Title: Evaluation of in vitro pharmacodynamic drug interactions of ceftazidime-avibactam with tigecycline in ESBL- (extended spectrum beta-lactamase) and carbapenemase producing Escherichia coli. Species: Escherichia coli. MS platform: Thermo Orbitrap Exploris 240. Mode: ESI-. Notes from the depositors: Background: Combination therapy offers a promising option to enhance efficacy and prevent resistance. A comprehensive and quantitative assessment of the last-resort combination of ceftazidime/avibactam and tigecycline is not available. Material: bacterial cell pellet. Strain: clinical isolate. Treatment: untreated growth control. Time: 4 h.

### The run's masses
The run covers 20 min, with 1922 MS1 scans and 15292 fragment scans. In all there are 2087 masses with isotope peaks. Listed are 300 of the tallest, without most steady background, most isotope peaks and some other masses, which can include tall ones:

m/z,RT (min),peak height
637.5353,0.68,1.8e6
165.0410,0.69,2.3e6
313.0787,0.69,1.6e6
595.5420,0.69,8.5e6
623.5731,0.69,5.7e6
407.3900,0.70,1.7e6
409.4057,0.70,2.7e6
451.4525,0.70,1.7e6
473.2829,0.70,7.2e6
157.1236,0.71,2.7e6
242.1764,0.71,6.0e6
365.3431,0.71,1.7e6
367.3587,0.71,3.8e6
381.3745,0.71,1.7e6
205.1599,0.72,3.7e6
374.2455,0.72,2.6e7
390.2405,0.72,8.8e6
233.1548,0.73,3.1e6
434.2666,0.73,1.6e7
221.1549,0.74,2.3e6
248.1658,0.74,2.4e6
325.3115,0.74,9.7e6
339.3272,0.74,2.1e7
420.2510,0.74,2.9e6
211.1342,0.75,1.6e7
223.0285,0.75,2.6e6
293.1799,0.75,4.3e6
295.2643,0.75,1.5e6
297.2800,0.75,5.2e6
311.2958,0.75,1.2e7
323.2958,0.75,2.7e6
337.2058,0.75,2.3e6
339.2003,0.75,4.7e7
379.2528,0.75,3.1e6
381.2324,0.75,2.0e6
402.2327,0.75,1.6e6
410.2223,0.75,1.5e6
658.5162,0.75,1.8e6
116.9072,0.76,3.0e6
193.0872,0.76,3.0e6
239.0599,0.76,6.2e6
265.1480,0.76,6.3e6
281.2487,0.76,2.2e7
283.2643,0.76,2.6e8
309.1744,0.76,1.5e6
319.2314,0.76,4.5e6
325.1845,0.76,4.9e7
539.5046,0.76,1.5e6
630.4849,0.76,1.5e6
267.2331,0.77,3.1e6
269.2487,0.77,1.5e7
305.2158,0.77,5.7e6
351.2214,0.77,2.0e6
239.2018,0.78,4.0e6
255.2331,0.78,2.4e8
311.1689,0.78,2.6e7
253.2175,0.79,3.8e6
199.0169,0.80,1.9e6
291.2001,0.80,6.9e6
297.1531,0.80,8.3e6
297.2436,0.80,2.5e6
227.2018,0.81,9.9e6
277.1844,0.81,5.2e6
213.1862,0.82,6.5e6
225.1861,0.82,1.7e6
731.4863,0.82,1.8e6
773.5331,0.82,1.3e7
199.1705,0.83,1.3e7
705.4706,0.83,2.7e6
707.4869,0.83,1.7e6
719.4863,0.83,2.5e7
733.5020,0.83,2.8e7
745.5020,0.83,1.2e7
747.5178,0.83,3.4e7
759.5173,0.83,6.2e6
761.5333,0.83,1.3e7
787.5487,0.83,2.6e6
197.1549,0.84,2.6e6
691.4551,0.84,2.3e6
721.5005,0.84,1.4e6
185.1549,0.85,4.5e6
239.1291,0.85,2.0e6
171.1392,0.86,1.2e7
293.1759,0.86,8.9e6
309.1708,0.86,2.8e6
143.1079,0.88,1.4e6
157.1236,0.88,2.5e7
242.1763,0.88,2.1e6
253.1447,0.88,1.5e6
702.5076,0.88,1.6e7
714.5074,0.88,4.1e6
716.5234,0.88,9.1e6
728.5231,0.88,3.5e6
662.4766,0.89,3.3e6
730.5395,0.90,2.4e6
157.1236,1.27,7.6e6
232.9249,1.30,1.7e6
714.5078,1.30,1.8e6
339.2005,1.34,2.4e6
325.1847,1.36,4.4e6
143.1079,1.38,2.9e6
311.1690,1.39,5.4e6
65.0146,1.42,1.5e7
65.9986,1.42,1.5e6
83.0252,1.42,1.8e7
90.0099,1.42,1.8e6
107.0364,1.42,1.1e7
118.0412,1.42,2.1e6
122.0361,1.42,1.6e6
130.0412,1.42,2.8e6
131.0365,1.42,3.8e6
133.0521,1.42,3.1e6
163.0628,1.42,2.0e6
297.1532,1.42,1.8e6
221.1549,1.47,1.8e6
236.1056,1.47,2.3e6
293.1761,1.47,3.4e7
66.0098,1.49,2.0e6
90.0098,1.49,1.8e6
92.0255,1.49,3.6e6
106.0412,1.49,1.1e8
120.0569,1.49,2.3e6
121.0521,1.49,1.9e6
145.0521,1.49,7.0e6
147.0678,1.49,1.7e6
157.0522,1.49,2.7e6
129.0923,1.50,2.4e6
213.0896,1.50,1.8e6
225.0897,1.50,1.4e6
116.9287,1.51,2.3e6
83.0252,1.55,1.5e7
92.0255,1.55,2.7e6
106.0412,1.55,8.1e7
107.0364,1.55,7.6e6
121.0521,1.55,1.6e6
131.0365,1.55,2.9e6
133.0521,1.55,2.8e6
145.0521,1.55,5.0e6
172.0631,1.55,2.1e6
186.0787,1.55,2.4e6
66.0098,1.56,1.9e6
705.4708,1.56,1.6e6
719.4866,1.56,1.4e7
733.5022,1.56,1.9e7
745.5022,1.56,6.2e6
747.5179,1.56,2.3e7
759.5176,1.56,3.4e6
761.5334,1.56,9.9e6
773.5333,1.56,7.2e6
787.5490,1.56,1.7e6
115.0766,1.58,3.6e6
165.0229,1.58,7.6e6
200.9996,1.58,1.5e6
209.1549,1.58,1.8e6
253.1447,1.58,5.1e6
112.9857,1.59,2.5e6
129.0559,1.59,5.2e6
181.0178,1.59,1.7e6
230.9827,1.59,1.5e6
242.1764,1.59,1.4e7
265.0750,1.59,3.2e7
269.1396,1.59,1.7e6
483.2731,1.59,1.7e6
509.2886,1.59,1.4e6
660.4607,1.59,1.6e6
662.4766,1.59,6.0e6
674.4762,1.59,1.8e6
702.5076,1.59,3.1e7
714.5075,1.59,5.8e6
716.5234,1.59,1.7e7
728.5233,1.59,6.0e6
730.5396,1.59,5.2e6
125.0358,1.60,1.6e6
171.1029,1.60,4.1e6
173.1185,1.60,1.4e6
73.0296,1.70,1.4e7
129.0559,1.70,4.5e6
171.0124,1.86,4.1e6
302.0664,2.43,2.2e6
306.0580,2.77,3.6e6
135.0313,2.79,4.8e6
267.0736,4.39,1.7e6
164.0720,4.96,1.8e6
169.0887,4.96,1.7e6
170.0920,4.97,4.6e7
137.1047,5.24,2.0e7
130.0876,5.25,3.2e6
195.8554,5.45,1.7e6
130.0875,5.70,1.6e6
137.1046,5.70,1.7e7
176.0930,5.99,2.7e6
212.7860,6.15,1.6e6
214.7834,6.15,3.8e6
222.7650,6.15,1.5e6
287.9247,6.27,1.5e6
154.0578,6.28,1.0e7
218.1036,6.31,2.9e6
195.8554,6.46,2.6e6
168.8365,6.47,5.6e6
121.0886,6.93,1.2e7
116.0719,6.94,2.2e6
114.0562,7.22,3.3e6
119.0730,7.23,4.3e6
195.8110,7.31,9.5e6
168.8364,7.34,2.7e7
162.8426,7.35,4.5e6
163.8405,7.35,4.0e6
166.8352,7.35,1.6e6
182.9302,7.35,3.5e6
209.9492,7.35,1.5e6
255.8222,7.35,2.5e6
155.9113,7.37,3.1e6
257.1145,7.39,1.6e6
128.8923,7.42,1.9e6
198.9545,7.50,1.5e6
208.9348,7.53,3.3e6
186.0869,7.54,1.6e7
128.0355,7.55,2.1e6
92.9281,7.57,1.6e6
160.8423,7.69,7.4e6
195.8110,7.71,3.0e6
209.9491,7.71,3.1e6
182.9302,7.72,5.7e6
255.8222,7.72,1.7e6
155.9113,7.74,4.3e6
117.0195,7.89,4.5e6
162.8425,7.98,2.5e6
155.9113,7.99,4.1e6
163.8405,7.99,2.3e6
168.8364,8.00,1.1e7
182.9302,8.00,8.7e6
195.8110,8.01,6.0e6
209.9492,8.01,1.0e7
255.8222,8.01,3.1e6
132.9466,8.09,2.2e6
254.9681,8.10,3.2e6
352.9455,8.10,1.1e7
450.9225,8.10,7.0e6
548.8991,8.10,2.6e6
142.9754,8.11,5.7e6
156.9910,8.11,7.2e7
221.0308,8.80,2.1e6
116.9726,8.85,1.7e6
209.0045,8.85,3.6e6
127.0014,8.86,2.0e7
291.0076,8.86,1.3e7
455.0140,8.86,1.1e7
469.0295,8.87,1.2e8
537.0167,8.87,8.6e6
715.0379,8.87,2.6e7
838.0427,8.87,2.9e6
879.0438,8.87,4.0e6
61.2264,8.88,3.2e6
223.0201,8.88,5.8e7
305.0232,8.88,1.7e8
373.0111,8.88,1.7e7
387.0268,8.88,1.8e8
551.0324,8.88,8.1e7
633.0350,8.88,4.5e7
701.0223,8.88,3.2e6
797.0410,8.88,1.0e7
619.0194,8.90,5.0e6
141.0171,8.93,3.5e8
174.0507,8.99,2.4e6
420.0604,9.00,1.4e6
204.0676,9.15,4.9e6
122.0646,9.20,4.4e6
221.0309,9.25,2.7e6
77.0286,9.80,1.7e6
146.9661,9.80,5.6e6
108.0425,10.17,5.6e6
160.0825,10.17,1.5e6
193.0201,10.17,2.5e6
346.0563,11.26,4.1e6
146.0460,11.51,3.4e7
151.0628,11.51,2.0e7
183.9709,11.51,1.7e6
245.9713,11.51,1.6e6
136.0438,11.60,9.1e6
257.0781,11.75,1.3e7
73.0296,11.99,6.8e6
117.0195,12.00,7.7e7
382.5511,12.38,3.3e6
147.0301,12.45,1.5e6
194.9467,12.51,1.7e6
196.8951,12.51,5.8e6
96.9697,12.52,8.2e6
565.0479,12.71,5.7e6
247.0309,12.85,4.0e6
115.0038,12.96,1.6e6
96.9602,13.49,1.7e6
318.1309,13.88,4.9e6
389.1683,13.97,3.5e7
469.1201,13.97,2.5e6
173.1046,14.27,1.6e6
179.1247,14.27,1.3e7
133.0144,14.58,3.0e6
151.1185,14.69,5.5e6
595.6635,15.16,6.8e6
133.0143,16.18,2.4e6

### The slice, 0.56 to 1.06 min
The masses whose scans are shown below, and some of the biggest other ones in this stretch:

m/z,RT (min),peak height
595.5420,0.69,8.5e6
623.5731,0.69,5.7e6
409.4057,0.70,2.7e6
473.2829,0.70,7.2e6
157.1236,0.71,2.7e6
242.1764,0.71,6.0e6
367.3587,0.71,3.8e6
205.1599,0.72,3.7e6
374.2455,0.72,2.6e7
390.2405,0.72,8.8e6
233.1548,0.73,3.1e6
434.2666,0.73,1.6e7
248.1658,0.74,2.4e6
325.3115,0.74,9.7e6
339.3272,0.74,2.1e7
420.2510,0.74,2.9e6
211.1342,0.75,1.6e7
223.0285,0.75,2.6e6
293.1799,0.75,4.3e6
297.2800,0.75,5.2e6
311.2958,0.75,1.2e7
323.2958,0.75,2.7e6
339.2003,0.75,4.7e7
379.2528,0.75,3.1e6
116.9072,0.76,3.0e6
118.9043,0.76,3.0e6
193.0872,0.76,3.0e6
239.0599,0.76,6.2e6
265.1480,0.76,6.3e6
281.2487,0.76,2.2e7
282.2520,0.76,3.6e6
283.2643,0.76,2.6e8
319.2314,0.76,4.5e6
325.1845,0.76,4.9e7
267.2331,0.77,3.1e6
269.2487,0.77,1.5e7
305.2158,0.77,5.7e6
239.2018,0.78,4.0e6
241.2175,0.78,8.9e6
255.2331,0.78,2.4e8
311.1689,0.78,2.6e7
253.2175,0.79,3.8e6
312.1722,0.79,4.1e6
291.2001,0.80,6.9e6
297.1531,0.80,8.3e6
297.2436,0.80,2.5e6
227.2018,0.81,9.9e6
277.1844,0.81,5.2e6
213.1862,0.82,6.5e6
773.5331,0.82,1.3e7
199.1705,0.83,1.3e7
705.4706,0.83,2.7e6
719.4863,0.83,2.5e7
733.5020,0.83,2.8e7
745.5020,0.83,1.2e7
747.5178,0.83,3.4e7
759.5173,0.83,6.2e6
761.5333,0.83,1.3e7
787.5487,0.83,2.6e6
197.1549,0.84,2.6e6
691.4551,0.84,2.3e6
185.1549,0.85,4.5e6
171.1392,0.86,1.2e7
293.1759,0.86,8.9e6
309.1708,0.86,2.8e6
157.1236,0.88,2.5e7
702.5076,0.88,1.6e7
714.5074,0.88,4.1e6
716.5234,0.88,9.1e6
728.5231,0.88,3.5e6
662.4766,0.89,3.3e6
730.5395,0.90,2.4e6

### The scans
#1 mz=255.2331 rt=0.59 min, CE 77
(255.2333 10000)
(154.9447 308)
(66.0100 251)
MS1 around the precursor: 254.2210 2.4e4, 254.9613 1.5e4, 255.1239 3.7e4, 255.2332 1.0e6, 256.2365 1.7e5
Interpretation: Composition C16H31O2-; not identified further. A better scan would help confirm this.

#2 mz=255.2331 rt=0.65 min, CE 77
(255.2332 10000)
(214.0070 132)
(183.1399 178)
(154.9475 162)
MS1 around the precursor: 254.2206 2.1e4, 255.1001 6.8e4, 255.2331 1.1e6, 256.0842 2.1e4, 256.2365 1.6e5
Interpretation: Composition C16H31O2-; not identified further. Possibly formed in the source.

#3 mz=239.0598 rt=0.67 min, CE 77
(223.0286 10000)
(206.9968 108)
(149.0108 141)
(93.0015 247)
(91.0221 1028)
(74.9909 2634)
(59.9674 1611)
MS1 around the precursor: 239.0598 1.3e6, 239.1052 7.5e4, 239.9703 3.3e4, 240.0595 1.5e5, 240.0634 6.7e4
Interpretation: Ion C8H15O6S-; neutral C8H16O6S, RDBE 1; structure open.
Peak formulas, by exact mass:
  74.9909 C2H3OS-
  91.0221 C3H7OS-
  223.0286 C7H11O6S- (CH4 lost)

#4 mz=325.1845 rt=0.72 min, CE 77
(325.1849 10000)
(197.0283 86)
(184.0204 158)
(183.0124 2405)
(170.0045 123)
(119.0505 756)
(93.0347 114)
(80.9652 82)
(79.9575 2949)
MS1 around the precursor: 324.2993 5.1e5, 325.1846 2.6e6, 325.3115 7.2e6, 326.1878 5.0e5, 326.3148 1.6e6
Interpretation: C18H29O3S-; most likely C18H30O3S as [M-H]-. No structure assigned. (p = 0.99). Class: Benzene and substituted derivatives.
Peak formulas, by exact mass:
  119.0505 C8H7O-
  183.0124 C8H7O3S-
  325.1849 precursor
Structure candidates for C18H30O3S [M-H]-, most likely first:
  4-dodecan-3-ylbenzenesulfonic acid, CCCCCCCCCC(CC)c1ccc(S(=O)(=O)O)cc1 0.14
  2-dodecan-3-ylbenzenesulfonic acid, CCCCCCCCCC(CC)c1ccccc1S(=O)(=O)O 0.05
  4-dodecan-2-ylbenzenesulfonic acid, CCCCCCCCCCC(C)c1ccc(S(=O)(=O)O)cc1 0.05
  something else 0.76

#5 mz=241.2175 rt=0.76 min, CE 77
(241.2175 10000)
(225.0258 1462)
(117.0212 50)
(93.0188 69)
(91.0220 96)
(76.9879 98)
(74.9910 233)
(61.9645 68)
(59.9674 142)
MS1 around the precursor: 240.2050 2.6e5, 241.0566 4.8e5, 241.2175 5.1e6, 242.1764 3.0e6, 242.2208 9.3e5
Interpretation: Tentative composition C15H29O2-.

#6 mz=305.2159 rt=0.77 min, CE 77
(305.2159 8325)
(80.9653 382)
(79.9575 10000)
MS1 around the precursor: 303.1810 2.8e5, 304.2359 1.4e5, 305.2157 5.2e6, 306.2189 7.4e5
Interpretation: [M-H]- of C16H34O3S; probably 1-Hexadecanesulfonic acid, CCCCCCCCCCCCCCCCS(=O)(=O)O or a near isomer. (p = 0.80) Class: Organic sulfonic acids and derivatives.

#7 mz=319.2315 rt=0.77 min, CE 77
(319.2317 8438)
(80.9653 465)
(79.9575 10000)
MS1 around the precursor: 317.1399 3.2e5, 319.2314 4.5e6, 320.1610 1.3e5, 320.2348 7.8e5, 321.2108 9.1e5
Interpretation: C17H35O3S-; most likely C17H36O3S as [M-H]-. No structure assigned. (p = 0.97).
Peak formulas, by exact mass:
  80.9653 HO3S-
  319.2317 precursor
Structure candidates for C17H36O3S [M-H]-, most likely first:
  heptadecane-1-sulfonic acid, CCCCCCCCCCCCCCCCCS(=O)(=O)O 0.10
  something else 0.90

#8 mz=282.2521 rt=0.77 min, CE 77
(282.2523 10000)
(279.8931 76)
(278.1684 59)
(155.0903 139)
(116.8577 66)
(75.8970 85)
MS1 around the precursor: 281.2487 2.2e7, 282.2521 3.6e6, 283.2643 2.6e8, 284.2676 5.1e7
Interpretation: Tentative composition C18H33O2-. What was isolated is the M+1 isotope of that ion.

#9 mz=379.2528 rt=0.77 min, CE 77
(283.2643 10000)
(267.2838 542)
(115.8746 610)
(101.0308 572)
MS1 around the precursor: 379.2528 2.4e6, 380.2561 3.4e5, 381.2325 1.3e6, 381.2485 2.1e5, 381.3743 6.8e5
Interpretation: Comes out with scan 7, and the two masses fit one molecule, C17H36O3S, as [M-H]- there and [M+CH3COO]- here. The ion is then C19H39O5S-.
Peak formulas, by exact mass:
  283.2643 C18H35O2- (CH4O3S lost)

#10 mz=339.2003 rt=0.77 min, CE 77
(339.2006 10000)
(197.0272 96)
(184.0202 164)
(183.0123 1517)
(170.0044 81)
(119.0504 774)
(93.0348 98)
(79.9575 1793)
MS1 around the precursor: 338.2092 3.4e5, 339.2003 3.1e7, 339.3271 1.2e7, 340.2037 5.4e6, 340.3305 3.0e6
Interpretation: Likely calcium adduct ion: CaC13H35N2O3S-. (p = 0.50)

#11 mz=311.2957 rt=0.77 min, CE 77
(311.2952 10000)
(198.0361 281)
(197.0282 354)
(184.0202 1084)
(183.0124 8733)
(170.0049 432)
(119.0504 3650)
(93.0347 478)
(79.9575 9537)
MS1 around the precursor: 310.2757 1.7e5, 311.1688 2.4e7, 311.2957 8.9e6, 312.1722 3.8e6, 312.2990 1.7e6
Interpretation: C20H39O2-; most likely C20H40O2 as [M-H]-. No structure assigned. The spectrum may be mixed.

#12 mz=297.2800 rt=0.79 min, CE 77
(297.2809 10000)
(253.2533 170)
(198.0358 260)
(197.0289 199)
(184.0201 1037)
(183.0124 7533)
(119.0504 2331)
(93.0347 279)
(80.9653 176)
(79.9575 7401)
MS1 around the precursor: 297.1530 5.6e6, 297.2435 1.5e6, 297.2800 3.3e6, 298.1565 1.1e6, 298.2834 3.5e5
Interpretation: Composition C19H37O2-; not identified further. The spectrum may be mixed.

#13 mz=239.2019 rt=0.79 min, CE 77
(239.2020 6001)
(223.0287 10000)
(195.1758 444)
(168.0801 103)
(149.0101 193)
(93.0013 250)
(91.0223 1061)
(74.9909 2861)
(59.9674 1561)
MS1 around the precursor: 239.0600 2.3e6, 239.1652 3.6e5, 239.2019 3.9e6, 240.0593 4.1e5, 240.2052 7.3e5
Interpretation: Composition C15H27O2-; not identified further. Some main peaks are unassigned, so the spectrum may be mixed.

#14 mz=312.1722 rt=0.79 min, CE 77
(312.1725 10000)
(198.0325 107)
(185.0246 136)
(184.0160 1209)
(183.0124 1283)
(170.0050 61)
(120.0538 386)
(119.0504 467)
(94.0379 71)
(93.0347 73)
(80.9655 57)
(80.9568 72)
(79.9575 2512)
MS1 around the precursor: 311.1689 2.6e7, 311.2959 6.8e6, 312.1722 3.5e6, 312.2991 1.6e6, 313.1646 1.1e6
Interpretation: C17H27O3S-; most likely C17H28O3S as [M-H]-. No structure assigned. What was isolated is the M+1 isotope of that ion. (p = 0.93)

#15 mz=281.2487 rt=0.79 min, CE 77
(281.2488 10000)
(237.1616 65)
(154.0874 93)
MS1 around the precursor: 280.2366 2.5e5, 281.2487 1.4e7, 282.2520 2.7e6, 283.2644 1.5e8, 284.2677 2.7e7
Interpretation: Tentative composition C18H33O2-. Possibly formed in the source.

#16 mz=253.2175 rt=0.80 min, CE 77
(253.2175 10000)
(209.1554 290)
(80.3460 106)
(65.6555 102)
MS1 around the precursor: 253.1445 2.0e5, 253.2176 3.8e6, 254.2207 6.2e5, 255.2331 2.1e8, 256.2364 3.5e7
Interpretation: C16H29O2-; most likely C16H30O2 as [M-H]-. No structure assigned. (p = 0.76). Class: Fatty Acyls. A better scan would help confirm this.
Peak formulas, by exact mass:
  209.1554 C13H21O2- (C3H8 lost)
  253.2175 precursor

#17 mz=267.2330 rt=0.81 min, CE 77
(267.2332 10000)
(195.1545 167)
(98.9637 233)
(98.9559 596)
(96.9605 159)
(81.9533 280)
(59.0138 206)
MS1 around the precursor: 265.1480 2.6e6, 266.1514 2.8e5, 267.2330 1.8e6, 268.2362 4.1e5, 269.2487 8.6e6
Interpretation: Composition C17H31O2-; not identified further. Possibly formed in the source.

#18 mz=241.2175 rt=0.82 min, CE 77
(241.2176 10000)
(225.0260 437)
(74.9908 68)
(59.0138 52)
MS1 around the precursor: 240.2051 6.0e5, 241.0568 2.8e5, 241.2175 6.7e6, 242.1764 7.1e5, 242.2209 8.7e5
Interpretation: Tentative composition C15H29O2-. A better scan would help confirm this.

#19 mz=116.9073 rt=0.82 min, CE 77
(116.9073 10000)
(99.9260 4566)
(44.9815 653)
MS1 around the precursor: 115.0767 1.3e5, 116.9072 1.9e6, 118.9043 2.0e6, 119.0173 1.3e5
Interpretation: Composition CCl3-; not identified further. A better scan would help confirm this.

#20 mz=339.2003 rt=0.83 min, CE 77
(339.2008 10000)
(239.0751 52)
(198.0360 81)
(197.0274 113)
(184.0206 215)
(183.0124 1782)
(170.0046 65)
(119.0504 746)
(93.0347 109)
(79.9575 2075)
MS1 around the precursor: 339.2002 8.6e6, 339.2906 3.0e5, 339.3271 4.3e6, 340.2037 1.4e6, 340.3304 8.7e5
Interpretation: Likely calcium adduct ion: CaC13H35N2O3S-. (p = 0.50)

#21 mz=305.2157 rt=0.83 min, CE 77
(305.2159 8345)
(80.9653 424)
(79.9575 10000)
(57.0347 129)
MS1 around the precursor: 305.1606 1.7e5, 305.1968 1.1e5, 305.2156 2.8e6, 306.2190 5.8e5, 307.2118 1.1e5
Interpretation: [M-H]- of C16H34O3S; probably 1-Hexadecanesulfonic acid, CCCCCCCCCCCCCCCCS(=O)(=O)O or a near isomer. (p = 0.80). Class: Organic sulfonic acids and derivatives.
Peak formulas, by exact mass:
  80.9653 HO3S-
  305.2159 precursor

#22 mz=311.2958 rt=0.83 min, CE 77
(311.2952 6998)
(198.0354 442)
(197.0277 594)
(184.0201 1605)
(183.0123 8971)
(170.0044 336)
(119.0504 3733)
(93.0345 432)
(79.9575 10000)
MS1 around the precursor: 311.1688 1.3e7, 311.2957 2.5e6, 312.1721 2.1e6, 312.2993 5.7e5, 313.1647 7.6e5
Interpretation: C20H39O2-; most likely C20H40O2 as [M-H]-. No structure assigned. The spectrum may be mixed.

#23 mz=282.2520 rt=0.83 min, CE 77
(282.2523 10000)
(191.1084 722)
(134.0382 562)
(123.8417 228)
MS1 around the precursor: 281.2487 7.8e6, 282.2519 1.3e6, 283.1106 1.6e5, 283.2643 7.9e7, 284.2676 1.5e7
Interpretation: Composition C18H33O2-; not identified further. What was isolated is the M+1 isotope of that ion.

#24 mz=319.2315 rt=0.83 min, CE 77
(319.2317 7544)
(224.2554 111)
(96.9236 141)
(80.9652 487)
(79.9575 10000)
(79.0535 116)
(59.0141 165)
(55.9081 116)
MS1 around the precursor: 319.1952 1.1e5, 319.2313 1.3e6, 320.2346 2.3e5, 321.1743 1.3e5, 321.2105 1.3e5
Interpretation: C17H35O3S-; most likely C17H36O3S as [M-H]-. No structure assigned. A better scan would help confirm this. (p = 0.90).
Peak formulas, by exact mass:
  80.9652 HO3S-
  319.2317 precursor

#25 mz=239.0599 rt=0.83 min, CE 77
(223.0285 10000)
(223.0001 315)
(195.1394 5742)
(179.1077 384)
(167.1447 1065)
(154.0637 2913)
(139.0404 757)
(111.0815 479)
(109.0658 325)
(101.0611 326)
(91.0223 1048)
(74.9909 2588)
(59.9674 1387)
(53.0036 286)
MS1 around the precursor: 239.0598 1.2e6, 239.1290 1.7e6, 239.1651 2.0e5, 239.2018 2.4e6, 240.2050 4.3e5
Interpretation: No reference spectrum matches. No confident formula. The spectrum may be mixed.

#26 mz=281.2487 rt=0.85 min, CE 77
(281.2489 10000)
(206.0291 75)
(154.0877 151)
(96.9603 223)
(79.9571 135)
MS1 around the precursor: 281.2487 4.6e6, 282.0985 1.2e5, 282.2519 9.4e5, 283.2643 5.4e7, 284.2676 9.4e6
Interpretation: Composition C18H33O2-; not identified further. Possibly formed in the source.

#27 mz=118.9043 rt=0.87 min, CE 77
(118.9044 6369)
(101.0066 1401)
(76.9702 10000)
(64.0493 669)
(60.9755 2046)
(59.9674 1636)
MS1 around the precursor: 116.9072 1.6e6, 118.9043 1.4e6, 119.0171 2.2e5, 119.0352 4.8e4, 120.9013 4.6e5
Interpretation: Reads as inorganic or metal-containing ion. (p = 0.80)

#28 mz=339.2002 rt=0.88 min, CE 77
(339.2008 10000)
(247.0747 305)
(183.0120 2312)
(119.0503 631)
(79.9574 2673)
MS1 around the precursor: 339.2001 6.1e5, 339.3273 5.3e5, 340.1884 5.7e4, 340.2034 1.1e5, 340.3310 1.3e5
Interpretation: Likely calcium adduct ion: CaC13H35N2O3S-. (p = 0.50)

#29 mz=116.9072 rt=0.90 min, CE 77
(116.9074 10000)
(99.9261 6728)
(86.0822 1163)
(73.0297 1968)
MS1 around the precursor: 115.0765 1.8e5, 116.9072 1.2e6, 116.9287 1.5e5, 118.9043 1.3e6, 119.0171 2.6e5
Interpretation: Tentative composition CCl3-.

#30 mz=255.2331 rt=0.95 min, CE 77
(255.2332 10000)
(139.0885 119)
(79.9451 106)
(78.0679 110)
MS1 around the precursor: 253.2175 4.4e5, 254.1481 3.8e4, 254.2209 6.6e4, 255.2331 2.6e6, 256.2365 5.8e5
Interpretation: Tentative composition C16H31O2-. Possibly formed in the source.

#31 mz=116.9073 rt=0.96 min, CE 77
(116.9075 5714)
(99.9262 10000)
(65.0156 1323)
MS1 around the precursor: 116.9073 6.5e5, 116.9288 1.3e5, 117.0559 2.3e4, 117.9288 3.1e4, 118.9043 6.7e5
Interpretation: Composition CCl3-; not identified further. A better scan would help confirm this.

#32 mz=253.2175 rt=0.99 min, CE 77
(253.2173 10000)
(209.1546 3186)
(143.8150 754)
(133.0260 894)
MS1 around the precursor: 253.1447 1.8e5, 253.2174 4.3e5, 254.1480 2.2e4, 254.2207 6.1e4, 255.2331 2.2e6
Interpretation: Composition C16H29O2-; not identified further. Possibly formed in the source. (p = 1.00).
Peak formulas, by exact mass:
  209.1546 C13H21O2- (C3H8 lost)
  253.2173 precursor

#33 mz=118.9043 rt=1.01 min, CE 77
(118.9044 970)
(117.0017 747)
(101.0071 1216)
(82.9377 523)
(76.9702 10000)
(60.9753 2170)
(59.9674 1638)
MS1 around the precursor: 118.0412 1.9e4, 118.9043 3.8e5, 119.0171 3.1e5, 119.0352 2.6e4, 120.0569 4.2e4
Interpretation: Reads as inorganic or metal-containing ion. (p = 0.80)

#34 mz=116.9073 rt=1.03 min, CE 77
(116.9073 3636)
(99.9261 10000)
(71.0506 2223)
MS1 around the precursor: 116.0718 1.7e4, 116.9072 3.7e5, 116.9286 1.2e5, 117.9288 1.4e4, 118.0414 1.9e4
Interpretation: Composition CCl3-; not identified further. A better scan would help confirm this.

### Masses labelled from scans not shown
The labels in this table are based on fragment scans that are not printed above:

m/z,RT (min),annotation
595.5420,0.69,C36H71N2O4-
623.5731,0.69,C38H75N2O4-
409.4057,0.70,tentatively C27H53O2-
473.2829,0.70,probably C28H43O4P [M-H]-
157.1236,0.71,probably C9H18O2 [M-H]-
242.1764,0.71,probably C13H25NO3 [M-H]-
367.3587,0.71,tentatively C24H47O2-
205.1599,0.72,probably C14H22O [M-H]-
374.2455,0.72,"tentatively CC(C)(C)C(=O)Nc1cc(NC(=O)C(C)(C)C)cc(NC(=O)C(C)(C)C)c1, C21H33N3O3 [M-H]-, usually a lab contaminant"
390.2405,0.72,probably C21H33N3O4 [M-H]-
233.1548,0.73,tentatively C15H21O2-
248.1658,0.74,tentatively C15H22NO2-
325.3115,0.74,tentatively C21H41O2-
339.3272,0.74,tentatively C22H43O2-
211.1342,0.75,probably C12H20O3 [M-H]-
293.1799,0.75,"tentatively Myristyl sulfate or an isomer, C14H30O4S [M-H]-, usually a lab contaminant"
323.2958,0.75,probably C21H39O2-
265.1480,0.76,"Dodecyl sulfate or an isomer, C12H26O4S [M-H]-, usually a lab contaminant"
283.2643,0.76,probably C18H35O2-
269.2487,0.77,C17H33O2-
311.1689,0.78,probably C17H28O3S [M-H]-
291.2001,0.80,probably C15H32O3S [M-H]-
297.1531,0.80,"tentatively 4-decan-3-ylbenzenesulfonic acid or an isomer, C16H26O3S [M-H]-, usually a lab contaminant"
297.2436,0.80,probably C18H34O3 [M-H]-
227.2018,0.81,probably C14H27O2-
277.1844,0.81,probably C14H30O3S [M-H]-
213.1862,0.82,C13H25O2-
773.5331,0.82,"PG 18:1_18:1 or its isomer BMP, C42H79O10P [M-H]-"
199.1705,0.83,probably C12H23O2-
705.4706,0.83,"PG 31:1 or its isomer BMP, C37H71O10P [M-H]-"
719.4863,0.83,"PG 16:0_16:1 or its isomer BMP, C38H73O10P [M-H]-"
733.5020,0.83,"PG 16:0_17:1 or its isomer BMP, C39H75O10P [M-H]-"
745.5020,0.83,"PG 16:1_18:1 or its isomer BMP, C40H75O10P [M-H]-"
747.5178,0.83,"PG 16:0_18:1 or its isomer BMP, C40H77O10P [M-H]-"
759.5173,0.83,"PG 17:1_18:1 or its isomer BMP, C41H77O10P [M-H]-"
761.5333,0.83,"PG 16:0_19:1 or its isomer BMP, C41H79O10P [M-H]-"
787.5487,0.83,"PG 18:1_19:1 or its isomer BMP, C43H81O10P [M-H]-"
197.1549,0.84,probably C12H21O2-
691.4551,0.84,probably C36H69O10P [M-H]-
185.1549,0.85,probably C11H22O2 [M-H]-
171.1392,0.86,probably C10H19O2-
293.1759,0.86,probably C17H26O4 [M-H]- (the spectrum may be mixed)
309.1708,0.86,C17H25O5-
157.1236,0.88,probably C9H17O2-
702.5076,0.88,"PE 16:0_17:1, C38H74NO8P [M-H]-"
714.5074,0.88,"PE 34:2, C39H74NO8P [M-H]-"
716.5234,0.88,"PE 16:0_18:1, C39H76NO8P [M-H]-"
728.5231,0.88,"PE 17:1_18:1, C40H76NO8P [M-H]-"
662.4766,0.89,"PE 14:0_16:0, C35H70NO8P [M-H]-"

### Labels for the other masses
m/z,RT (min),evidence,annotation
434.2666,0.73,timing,"probably [M+CH3COO]- of the molecule that gives 374.2455 (C21H33N3O3), usually a lab contaminant"
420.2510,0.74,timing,"probably [M+HCOO]- of the molecule that gives 374.2455 (C21H33N3O3), usually a lab contaminant"
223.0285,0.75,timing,probably an in-source fragment of the molecule that gives 239.0599 (C8H15O6S-)
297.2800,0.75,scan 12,probably C19H37O2- (the spectrum may be mixed)
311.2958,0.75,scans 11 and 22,probably C20H40O2 [M-H]- (the spectrum may be mixed)
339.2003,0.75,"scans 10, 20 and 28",probably a calcium adduct ion
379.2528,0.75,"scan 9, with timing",probably [M+CH3COO]- of the molecule that gives 319.2314 (C17H36O3S)
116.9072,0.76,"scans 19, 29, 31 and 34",probably CCl3-
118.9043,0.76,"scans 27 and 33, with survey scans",probably an isotope peak of 116.9072
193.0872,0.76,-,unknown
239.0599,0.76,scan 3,C8H15O6S-
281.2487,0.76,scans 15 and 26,tentatively C18H33O2-
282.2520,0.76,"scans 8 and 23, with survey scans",probably an isotope peak of 281.2487
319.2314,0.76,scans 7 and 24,probably C17H36O3S [M-H]-
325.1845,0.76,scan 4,probably C18H30O3S [M-H]-
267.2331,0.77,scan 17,probably C17H31O2-
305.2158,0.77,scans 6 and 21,"likely 1-Hexadecanesulfonic acid or an isomer, C16H34O3S [M-H]-, usually a lab contaminant"
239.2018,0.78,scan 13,probably C15H27O2- (the spectrum may be mixed)
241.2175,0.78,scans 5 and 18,tentatively C15H29O2-
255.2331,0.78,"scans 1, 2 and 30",probably C16H31O2-
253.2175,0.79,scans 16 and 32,probably C16H30O2 [M-H]-
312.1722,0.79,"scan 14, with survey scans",probably an isotope peak of 311.1689
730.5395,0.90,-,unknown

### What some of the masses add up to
- At 0.72 min, 3 masses probably come from one molecule, tentatively CC(C)(C)C(=O)Nc1cc(NC(=O)C(C)(C)C)cc(NC(=O)C(C)(C)C)c1 (C21H33N3O3), usually a lab contaminant: 374.2455 [M-H]-, 420.2510 [M+HCOO]- and 434.2666 [M+CH3COO]-.
- At 0.76 min, 2 masses probably come from one molecule, C17H36O3S: 319.2314 [M-H]- and 379.2528 [M+CH3COO]-.